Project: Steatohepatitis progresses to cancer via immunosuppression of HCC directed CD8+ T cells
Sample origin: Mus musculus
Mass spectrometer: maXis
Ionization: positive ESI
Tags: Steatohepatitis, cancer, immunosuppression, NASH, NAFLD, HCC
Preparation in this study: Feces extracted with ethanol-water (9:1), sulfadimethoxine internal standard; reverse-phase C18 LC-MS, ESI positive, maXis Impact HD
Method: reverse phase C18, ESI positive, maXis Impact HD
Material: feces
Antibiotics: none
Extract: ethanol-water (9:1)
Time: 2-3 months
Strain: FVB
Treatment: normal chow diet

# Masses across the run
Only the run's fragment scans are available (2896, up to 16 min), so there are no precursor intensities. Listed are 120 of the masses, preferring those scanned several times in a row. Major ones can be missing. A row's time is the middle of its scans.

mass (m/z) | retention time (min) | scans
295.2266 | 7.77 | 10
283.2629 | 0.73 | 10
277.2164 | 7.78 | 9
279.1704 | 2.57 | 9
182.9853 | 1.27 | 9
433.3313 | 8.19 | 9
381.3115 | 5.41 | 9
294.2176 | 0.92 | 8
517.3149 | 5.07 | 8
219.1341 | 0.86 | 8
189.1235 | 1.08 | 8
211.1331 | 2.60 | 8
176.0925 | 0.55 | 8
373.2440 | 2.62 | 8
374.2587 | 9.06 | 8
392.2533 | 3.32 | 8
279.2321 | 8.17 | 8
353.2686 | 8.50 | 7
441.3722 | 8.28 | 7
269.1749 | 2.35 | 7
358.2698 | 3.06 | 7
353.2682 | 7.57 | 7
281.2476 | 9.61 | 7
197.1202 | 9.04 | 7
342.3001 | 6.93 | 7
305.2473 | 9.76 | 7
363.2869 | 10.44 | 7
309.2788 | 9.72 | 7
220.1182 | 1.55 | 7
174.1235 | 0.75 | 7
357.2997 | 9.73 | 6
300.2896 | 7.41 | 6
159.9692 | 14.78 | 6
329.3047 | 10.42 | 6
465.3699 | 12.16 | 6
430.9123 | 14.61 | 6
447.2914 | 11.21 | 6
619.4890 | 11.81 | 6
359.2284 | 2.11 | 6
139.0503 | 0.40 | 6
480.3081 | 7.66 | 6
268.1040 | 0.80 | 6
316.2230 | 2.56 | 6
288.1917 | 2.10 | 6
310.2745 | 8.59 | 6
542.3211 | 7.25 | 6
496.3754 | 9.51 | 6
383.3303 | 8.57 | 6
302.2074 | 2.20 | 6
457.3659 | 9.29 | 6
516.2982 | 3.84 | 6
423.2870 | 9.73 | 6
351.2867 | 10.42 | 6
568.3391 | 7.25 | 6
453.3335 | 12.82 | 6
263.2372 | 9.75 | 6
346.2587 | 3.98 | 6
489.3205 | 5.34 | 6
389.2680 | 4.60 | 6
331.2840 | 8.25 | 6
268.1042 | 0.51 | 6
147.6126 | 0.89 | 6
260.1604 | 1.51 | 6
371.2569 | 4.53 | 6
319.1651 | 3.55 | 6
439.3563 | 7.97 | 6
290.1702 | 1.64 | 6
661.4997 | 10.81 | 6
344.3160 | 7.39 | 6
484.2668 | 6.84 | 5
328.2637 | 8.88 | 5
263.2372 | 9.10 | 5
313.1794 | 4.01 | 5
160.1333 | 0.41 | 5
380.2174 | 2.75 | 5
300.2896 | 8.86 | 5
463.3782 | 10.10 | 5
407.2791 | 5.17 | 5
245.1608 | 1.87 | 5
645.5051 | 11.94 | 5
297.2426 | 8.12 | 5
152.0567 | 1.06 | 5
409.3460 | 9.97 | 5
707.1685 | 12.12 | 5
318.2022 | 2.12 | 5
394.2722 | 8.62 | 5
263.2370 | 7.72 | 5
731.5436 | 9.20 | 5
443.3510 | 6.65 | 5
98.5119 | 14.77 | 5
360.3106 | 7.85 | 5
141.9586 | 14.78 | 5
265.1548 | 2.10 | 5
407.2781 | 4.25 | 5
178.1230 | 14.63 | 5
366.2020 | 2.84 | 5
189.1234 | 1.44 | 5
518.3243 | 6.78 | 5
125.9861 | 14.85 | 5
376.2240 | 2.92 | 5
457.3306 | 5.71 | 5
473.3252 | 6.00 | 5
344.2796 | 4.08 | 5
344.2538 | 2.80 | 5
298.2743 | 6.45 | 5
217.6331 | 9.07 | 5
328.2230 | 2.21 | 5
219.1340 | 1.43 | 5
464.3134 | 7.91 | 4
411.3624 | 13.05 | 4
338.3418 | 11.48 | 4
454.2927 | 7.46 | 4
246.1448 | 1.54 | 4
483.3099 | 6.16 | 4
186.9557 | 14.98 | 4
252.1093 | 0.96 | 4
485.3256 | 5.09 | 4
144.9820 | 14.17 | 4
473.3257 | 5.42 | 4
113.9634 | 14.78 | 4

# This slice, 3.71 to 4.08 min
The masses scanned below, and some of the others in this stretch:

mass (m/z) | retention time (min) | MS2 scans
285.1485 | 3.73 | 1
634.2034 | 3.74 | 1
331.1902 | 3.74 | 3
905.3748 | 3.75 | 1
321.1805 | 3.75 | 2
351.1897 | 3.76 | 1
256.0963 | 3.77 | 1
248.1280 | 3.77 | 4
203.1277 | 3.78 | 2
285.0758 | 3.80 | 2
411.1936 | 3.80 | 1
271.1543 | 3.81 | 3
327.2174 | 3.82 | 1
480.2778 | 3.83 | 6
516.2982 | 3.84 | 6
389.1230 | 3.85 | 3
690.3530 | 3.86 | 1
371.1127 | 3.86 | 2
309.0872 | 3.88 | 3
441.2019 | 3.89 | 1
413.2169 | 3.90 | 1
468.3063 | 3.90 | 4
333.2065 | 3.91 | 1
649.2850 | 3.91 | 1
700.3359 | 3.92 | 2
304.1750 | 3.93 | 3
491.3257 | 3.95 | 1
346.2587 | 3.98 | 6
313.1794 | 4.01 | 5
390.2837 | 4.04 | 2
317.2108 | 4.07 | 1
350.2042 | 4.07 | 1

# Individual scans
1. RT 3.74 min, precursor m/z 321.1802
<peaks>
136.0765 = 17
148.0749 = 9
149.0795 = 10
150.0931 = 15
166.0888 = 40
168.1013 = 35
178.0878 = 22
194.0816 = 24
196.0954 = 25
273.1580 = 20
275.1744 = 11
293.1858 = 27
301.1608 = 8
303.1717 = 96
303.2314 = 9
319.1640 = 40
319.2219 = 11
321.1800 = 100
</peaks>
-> C17H25N2O4+; most likely C17H24N2O4 as [M+H]+. No structure assigned.
Peak formulas, by exact mass:
m/z 136.0765 C8H10NO+
m/z 148.0749 C9H10NO+
m/z 168.1013 C9H14NO2+
m/z 194.0816 C10H12NO3+
m/z 275.1744 C16H23N2O2+ (CH2O2 lost)
m/z 293.1858 C16H25N2O3+ (CO lost)
m/z 303.1717 C17H23N2O3+ (H2O lost)
m/z 321.1800 precursor

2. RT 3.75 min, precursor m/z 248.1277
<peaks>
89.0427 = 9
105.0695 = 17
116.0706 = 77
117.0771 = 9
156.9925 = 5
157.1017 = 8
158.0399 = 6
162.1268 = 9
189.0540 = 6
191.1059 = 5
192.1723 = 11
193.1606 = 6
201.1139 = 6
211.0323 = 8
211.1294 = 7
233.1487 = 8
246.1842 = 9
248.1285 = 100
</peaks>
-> [M+H]+ of C14H17NO3; best candidate, uncertain: 1-(3-phenylpropanoyl)pyrrolidine-2-carboxylic acid, O=C(O)C1CCCN1C(=O)CCc1ccccc1. Class: Carboxylic acids and derivatives.
Peak formulas, by exact mass:
m/z 105.0695 C8H9+
m/z 116.0706 C5H10NO2+
m/z 157.1017 C12H13+ (C2H5NO3 lost)
m/z 162.1268 C11H16N+ (C3H2O3 lost)
m/z 189.0540 C11H9O3+ (C3H9N lost)
m/z 191.1059 C12H15O2+ (C2H3NO lost)
m/z 248.1285 precursor
Candidates for C14H17NO3 [M+H]+, with the chance of each:
0.51 1-(3-phenylpropanoyl)pyrrolidine-2-carboxylic acid, O=C(O)C1CCCN1C(=O)CCc1ccccc1
0.49 other

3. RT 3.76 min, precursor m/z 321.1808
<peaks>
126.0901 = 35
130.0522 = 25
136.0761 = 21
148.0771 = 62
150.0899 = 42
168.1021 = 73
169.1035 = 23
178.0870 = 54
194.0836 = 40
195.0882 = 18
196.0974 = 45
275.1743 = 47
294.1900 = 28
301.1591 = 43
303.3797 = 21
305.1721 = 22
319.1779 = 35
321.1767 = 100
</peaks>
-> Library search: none. No confident formula. Losses from the precursor: CH2O2 to 275.1743. Fragments with one fitting formula: 136.0761 C8H10NO+.

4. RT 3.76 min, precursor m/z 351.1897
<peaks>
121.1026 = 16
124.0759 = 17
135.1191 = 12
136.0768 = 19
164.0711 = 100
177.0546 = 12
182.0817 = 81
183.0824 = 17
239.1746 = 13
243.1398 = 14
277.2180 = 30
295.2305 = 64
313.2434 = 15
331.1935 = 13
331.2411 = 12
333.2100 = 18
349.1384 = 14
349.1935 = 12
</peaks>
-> Best ion formula, uncertain: C18H27N2O5+. A better scan would help confirm this.

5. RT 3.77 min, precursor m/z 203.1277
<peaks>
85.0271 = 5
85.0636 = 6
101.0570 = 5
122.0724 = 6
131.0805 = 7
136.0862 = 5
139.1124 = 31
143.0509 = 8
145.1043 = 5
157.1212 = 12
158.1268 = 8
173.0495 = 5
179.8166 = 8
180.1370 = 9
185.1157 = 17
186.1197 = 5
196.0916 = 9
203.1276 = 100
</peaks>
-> C10H19O4+; most likely C10H18O4 as [M+H]+. No structure assigned.

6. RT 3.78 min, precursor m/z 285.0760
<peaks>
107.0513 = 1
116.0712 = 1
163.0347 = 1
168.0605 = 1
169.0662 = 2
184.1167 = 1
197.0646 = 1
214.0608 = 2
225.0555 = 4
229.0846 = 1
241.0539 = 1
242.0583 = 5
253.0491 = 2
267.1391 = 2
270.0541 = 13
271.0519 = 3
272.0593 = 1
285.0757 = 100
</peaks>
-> The ion is C16H13O5+.

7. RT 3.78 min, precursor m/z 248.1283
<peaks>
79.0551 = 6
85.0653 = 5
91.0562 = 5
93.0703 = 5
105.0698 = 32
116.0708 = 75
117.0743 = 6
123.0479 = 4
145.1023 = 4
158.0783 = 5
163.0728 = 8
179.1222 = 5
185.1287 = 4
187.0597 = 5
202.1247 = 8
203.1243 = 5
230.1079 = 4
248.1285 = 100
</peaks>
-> C14H18NO3+; most likely C14H17NO3 as [M+H]+. No structure assigned. Class: Carboxylic acids and derivatives. A better scan would help confirm this.
Peak formulas, by exact mass:
m/z 79.0551 C6H7+
m/z 85.0653 C5H9O+
m/z 93.0703 C7H9+
m/z 105.0698 C8H9+
m/z 116.0708 C5H10NO2+
m/z 248.1285 precursor
Candidates for C14H17NO3 [M+H]+, with the chance of each:
0.11 1-(3-phenylpropanoyl)pyrrolidine-2-carboxylic acid, O=C(O)C1CCCN1C(=O)CCc1ccccc1
0.89 other

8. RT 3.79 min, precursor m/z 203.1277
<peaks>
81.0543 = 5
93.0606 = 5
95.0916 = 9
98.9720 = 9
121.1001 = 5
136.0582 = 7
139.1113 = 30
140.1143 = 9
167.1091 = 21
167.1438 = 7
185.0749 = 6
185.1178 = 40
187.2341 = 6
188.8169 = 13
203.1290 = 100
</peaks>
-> C10H19O4+; most likely C10H18O4 as [M+H]+. No structure assigned.

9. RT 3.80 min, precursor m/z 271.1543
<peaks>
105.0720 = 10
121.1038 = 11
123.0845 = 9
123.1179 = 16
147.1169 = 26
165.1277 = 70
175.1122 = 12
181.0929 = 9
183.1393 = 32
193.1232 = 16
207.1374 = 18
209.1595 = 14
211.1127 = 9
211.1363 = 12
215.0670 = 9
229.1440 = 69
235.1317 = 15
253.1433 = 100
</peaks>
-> C14H23O5+; most likely C14H22O5 as [M+H]+. No structure assigned.
Peak formulas, by exact mass:
m/z 147.1169 C11H15+
m/z 165.1277 C11H17O+
m/z 175.1122 C12H15O+
m/z 193.1232 C12H17O2+ (C2H6O3 lost)
m/z 207.1374 C13H19O2+ (CH2O2 + H2O lost)
m/z 229.1440 C12H21O4+ (C2H2O lost)
m/z 235.1317 C14H19O3+ (2 H2O lost)
m/z 253.1433 C14H21O4+ (H2O lost)

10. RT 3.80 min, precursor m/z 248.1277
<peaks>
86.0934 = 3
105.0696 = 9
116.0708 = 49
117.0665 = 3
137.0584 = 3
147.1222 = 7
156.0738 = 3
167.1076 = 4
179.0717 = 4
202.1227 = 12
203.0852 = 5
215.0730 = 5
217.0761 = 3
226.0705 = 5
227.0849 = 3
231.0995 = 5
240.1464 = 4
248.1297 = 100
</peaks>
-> C14H18NO3+; most likely C14H17NO3 as [M+H]+. No structure assigned. Class: Carboxylic acids and derivatives.
Peak formulas, by exact mass:
m/z 105.0696 C8H9+
m/z 116.0708 C5H10NO2+
m/z 167.1076 C10H15O2+ (C4H3NO lost)
m/z 202.1227 C13H16NO+ (CH2O2 lost)
m/z 248.1297 precursor

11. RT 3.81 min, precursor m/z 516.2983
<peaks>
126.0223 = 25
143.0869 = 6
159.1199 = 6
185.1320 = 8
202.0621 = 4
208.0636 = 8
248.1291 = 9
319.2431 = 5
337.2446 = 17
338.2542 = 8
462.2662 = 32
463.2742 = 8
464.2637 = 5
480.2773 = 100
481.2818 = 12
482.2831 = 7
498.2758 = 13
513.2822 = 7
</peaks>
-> [M+H]+ of C26H45NO7S; best candidate, uncertain: taurohyocholic acid, CC(CCC(=O)NCCS(=O)(=O)O)C1CCC2C3C(O)C(O)C4CC(O)CCC4(C)C3CCC12C. Class: Steroids and steroid derivatives.
Peak formulas, by exact mass:
m/z 126.0223 C2H8NO3S+
m/z 159.1199 C9H19S+
m/z 185.1320 C14H17+
m/z 208.0636 C7H14NO4S+
m/z 248.1291 C14H18NO3+
m/z 319.2431 C24H31+
m/z 338.2542 C16H36NO6+
m/z 462.2662 C26H40NO4S+ (3 H2O lost)
m/z 463.2742 C23H43O7S+ (C3H3N lost)
m/z 480.2773 C26H42NO5S+ (2 H2O lost)
Candidates for C26H45NO7S [M+H]+, with the chance of each:
0.52 taurohyocholic acid, CC(CCC(=O)NCCS(=O)(=O)O)C1CCC2C3C(O)C(O)C4CC(O)CCC4(C)C3CCC12C
0.07 CC(CCC(=O)NCCS(=O)(=O)O)C1CCC2C3CC(O)C4CC(O)CCC4(C)C3CC(O)C12C
0.05 CC(CCC(=O)NCCS(=O)(=O)O)C1CCC2C3(O)CCC4CC(O)CCC4(C)C3CC(O)C12C
0.36 other

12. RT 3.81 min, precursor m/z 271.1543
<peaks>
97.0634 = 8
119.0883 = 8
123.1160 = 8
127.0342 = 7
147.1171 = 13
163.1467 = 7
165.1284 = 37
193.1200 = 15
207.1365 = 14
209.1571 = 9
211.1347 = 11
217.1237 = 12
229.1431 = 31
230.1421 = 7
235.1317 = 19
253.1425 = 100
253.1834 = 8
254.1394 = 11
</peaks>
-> Best ion formula, uncertain: C14H23O5+. A better scan would help confirm this.
Peak formulas, by exact mass:
m/z 123.1160 C9H15+
m/z 147.1171 C11H15+
m/z 229.1431 C12H21O4+ (C2H2O lost)
m/z 235.1317 C14H19O3+ (2 H2O lost)
m/z 253.1425 C14H21O4+ (H2O lost)

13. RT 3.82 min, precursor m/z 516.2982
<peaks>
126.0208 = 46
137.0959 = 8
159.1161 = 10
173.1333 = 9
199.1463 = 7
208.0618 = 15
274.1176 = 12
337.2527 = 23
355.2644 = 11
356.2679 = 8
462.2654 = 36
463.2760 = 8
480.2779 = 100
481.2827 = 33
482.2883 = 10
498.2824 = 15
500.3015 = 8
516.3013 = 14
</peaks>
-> [M+H]+ of C26H45NO7S; best candidate, uncertain: taurohyocholic acid, CC(CCC(=O)NCCS(=O)(=O)O)C1CCC2C3C(O)C(O)C4CC(O)CCC4(C)C3CCC12C. Class: Steroids and steroid derivatives.
Peak formulas, by exact mass:
m/z 137.0959 C9H13O+
m/z 159.1161 C12H15+
m/z 173.1333 C13H17+
m/z 337.2527 C24H33O+
m/z 462.2654 C26H40NO4S+ (3 H2O lost)
m/z 480.2779 C26H42NO5S+ (2 H2O lost)
m/z 516.3013 precursor
Candidates for C26H45NO7S [M+H]+, with the chance of each:
0.54 taurohyocholic acid, CC(CCC(=O)NCCS(=O)(=O)O)C1CCC2C3C(O)C(O)C4CC(O)CCC4(C)C3CCC12C
0.07 CC(CCC(=O)NCCS(=O)(=O)O)C1CCC2C3CC(O)C4CC(O)CCC4(C)C3CC(O)C12C
0.05 CC(CCC(=O)NCCS(=O)(=O)O)C1CCC2C3(O)CCC4CC(O)CCC4(C)C3CC(O)C12C
0.34 other

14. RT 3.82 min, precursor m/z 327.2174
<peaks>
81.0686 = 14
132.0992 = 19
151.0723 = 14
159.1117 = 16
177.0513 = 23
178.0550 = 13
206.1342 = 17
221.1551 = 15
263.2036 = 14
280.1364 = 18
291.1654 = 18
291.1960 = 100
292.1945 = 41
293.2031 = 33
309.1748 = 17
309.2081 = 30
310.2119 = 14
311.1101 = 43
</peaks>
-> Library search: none. No confident formula. Losses from the precursor: H2O to 309.2081, 2 H2O to 291.1960.

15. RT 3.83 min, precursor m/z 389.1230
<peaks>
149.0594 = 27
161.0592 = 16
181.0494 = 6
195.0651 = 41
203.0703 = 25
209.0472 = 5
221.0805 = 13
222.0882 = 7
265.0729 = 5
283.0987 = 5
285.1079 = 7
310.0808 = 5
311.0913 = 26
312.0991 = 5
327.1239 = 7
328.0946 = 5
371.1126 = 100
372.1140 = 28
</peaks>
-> C20H21O8+; most likely C20H20O8 as [M+H]+. No structure assigned.
Peak formulas, by exact mass:
m/z 149.0594 C9H9O2+
m/z 161.0592 C10H9O2+
m/z 181.0494 C9H9O4+
m/z 195.0651 C10H11O4+
m/z 203.0703 C12H11O3+
m/z 221.0805 C12H13O4+
m/z 311.0913 C18H15O5+ (C2H6O3 lost)
m/z 327.1239 C19H19O5+ (CH2O3 lost)
m/z 371.1126 C20H19O7+ (H2O lost)

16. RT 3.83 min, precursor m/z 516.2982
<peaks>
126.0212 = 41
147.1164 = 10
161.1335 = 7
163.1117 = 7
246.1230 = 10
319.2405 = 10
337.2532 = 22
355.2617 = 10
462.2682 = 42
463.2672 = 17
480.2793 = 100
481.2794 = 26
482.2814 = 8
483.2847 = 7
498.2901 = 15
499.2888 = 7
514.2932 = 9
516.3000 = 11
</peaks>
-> Level 3: C26H45NO7S | [M+H]+ | taurohyocholic acid or isomer | CC(CCC(=O)NCCS(=O)(=O)O)C1CCC2C3C(O)C(O)C4CC(O)CCC4(C)C3CCC12C. Class: Lipids and lipid-like molecules > Steroids and steroid derivatives.
Peak formulas, by exact mass:
m/z 126.0212 C2H8NO3S+
m/z 319.2405 C24H31+
m/z 337.2532 C24H33O+
m/z 355.2617 C24H35O2+
m/z 462.2682 C26H40NO4S+ (3 H2O lost)
m/z 480.2793 C26H42NO5S+ (2 H2O lost)
m/z 498.2901 C26H44NO6S+ (H2O lost)

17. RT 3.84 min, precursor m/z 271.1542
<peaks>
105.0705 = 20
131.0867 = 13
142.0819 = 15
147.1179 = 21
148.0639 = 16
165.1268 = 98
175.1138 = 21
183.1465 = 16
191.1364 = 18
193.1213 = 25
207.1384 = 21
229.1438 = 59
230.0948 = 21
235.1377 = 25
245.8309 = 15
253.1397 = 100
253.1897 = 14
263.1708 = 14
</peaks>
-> Best ion formula, uncertain: C14H23O5+.

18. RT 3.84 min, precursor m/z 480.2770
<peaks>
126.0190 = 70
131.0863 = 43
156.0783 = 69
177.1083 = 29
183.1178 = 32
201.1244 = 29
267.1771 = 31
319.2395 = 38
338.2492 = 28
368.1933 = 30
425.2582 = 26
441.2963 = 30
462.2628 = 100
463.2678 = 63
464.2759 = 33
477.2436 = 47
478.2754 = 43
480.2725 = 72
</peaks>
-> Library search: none. No confident formula. Fragments with one fitting formula: 131.0863 C10H11+, 126.0190 C5H4NO3+.

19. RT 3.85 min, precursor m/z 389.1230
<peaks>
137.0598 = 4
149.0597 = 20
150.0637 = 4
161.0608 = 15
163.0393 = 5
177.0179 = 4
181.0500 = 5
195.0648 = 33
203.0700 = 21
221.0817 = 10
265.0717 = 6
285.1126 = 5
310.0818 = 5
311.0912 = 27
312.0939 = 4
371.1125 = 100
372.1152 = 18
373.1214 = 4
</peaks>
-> C20H21O8+; most likely C20H20O8 as [M+H]+. No structure assigned.
Peak formulas, by exact mass:
m/z 137.0598 C8H9O2+
m/z 149.0597 C9H9O2+
m/z 163.0393 C9H7O3+
m/z 177.0179 C9H5O4+
m/z 181.0500 C9H9O4+
m/z 195.0648 C10H11O4+
m/z 203.0700 C12H11O3+
m/z 221.0817 C12H13O4+
m/z 265.0717 C13H13O6+
m/z 285.1126 C17H17O4+
m/z 311.0912 C18H15O5+ (C2H6O3 lost)
m/z 371.1125 C20H19O7+ (H2O lost)

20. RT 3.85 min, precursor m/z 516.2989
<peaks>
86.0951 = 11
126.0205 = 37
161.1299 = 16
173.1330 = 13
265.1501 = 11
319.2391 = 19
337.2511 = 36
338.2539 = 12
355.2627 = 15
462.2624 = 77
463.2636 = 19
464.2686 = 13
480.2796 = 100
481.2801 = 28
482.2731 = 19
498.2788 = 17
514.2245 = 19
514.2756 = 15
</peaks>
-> C26H46NO7S+; most likely C26H45NO7S as [M+H]+. No structure assigned. Class: Steroids and steroid derivatives.
Peak formulas, by exact mass:
m/z 173.1330 C13H17+
m/z 265.1501 C15H23NOS+•
m/z 337.2511 C24H33O+
m/z 355.2627 C24H35O2+
m/z 480.2796 C26H42NO5S+ (2 H2O lost)
Candidates for C26H45NO7S [M+H]+, with the chance of each:
0.32 taurohyocholic acid, CC(CCC(=O)NCCS(=O)(=O)O)C1CCC2C3C(O)C(O)C4CC(O)CCC4(C)C3CCC12C
0.06 CC(CCC(=O)NCCS(=O)(=O)O)C1CCC2C3(O)CCC4CC(O)CCC4(C)C3CC(O)C12C
0.62 other

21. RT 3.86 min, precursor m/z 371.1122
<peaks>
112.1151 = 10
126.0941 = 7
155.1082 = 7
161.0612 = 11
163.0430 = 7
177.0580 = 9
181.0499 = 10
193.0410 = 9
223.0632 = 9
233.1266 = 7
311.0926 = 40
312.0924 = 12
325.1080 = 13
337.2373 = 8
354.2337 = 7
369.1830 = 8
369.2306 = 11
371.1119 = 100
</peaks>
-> The ion is C20H19O7+.

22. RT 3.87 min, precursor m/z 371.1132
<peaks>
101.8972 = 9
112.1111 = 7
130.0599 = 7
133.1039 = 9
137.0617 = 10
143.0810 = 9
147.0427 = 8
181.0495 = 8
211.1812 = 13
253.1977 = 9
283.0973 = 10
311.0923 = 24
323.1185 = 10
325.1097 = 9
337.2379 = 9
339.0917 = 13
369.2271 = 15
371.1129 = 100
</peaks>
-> Best ion formula, uncertain: C20H19O7+.

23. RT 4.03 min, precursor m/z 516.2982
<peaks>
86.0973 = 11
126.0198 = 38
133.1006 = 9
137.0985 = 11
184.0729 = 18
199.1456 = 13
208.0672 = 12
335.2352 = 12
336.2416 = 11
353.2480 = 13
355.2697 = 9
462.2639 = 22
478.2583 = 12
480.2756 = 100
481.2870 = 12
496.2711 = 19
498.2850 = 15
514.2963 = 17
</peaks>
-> The ion is C26H46NO7S+. Class: Steroids and steroid derivatives.
Peak formulas, by exact mass:
m/z 86.0973 C5H12N+
m/z 133.1006 C10H13+
m/z 335.2352 C24H31O+
m/z 353.2480 C24H33O2+
m/z 480.2756 C26H42NO5S+ (2 H2O lost)
m/z 481.2870 C26H43NO5S+•

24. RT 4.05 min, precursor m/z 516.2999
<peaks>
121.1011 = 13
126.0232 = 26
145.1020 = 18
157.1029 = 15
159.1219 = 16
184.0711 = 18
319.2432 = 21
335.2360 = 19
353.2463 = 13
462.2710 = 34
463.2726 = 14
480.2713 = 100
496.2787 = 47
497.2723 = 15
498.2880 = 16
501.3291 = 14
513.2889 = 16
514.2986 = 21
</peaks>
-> Best ion formula, uncertain: C26H46NO7S+.

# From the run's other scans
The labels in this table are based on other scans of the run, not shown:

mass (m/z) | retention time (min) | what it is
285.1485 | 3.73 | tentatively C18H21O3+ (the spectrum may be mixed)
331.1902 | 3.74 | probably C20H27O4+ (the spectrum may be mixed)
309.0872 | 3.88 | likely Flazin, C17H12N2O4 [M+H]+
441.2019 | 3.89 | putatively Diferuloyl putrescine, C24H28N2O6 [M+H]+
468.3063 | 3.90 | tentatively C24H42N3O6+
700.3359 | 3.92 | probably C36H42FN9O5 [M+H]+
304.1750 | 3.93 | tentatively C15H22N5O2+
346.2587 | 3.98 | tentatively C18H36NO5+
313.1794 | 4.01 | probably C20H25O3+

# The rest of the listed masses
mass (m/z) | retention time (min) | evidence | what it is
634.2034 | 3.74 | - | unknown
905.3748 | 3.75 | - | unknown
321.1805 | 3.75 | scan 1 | probably C17H24N2O4 [M+H]+
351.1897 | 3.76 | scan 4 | tentatively C18H27N2O5+
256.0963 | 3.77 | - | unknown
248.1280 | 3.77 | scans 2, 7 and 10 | tentatively 1-(3-phenylpropanoyl)pyrrolidine-2-carboxylic acid, C14H17NO3 [M+H]+
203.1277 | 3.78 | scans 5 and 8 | probably C10H18O4 [M+H]+
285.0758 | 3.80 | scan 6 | probably C16H13O5+
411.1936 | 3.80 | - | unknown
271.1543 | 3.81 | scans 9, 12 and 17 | probably C14H22O5 [M+H]+
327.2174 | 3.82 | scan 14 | unknown
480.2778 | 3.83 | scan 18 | unknown
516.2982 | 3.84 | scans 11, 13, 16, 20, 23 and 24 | tentatively taurohyocholic acid, C26H45NO7S [M+H]+
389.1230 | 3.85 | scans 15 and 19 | probably C20H20O8 [M+H]+
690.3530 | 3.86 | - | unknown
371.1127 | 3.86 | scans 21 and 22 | probably C20H19O7+
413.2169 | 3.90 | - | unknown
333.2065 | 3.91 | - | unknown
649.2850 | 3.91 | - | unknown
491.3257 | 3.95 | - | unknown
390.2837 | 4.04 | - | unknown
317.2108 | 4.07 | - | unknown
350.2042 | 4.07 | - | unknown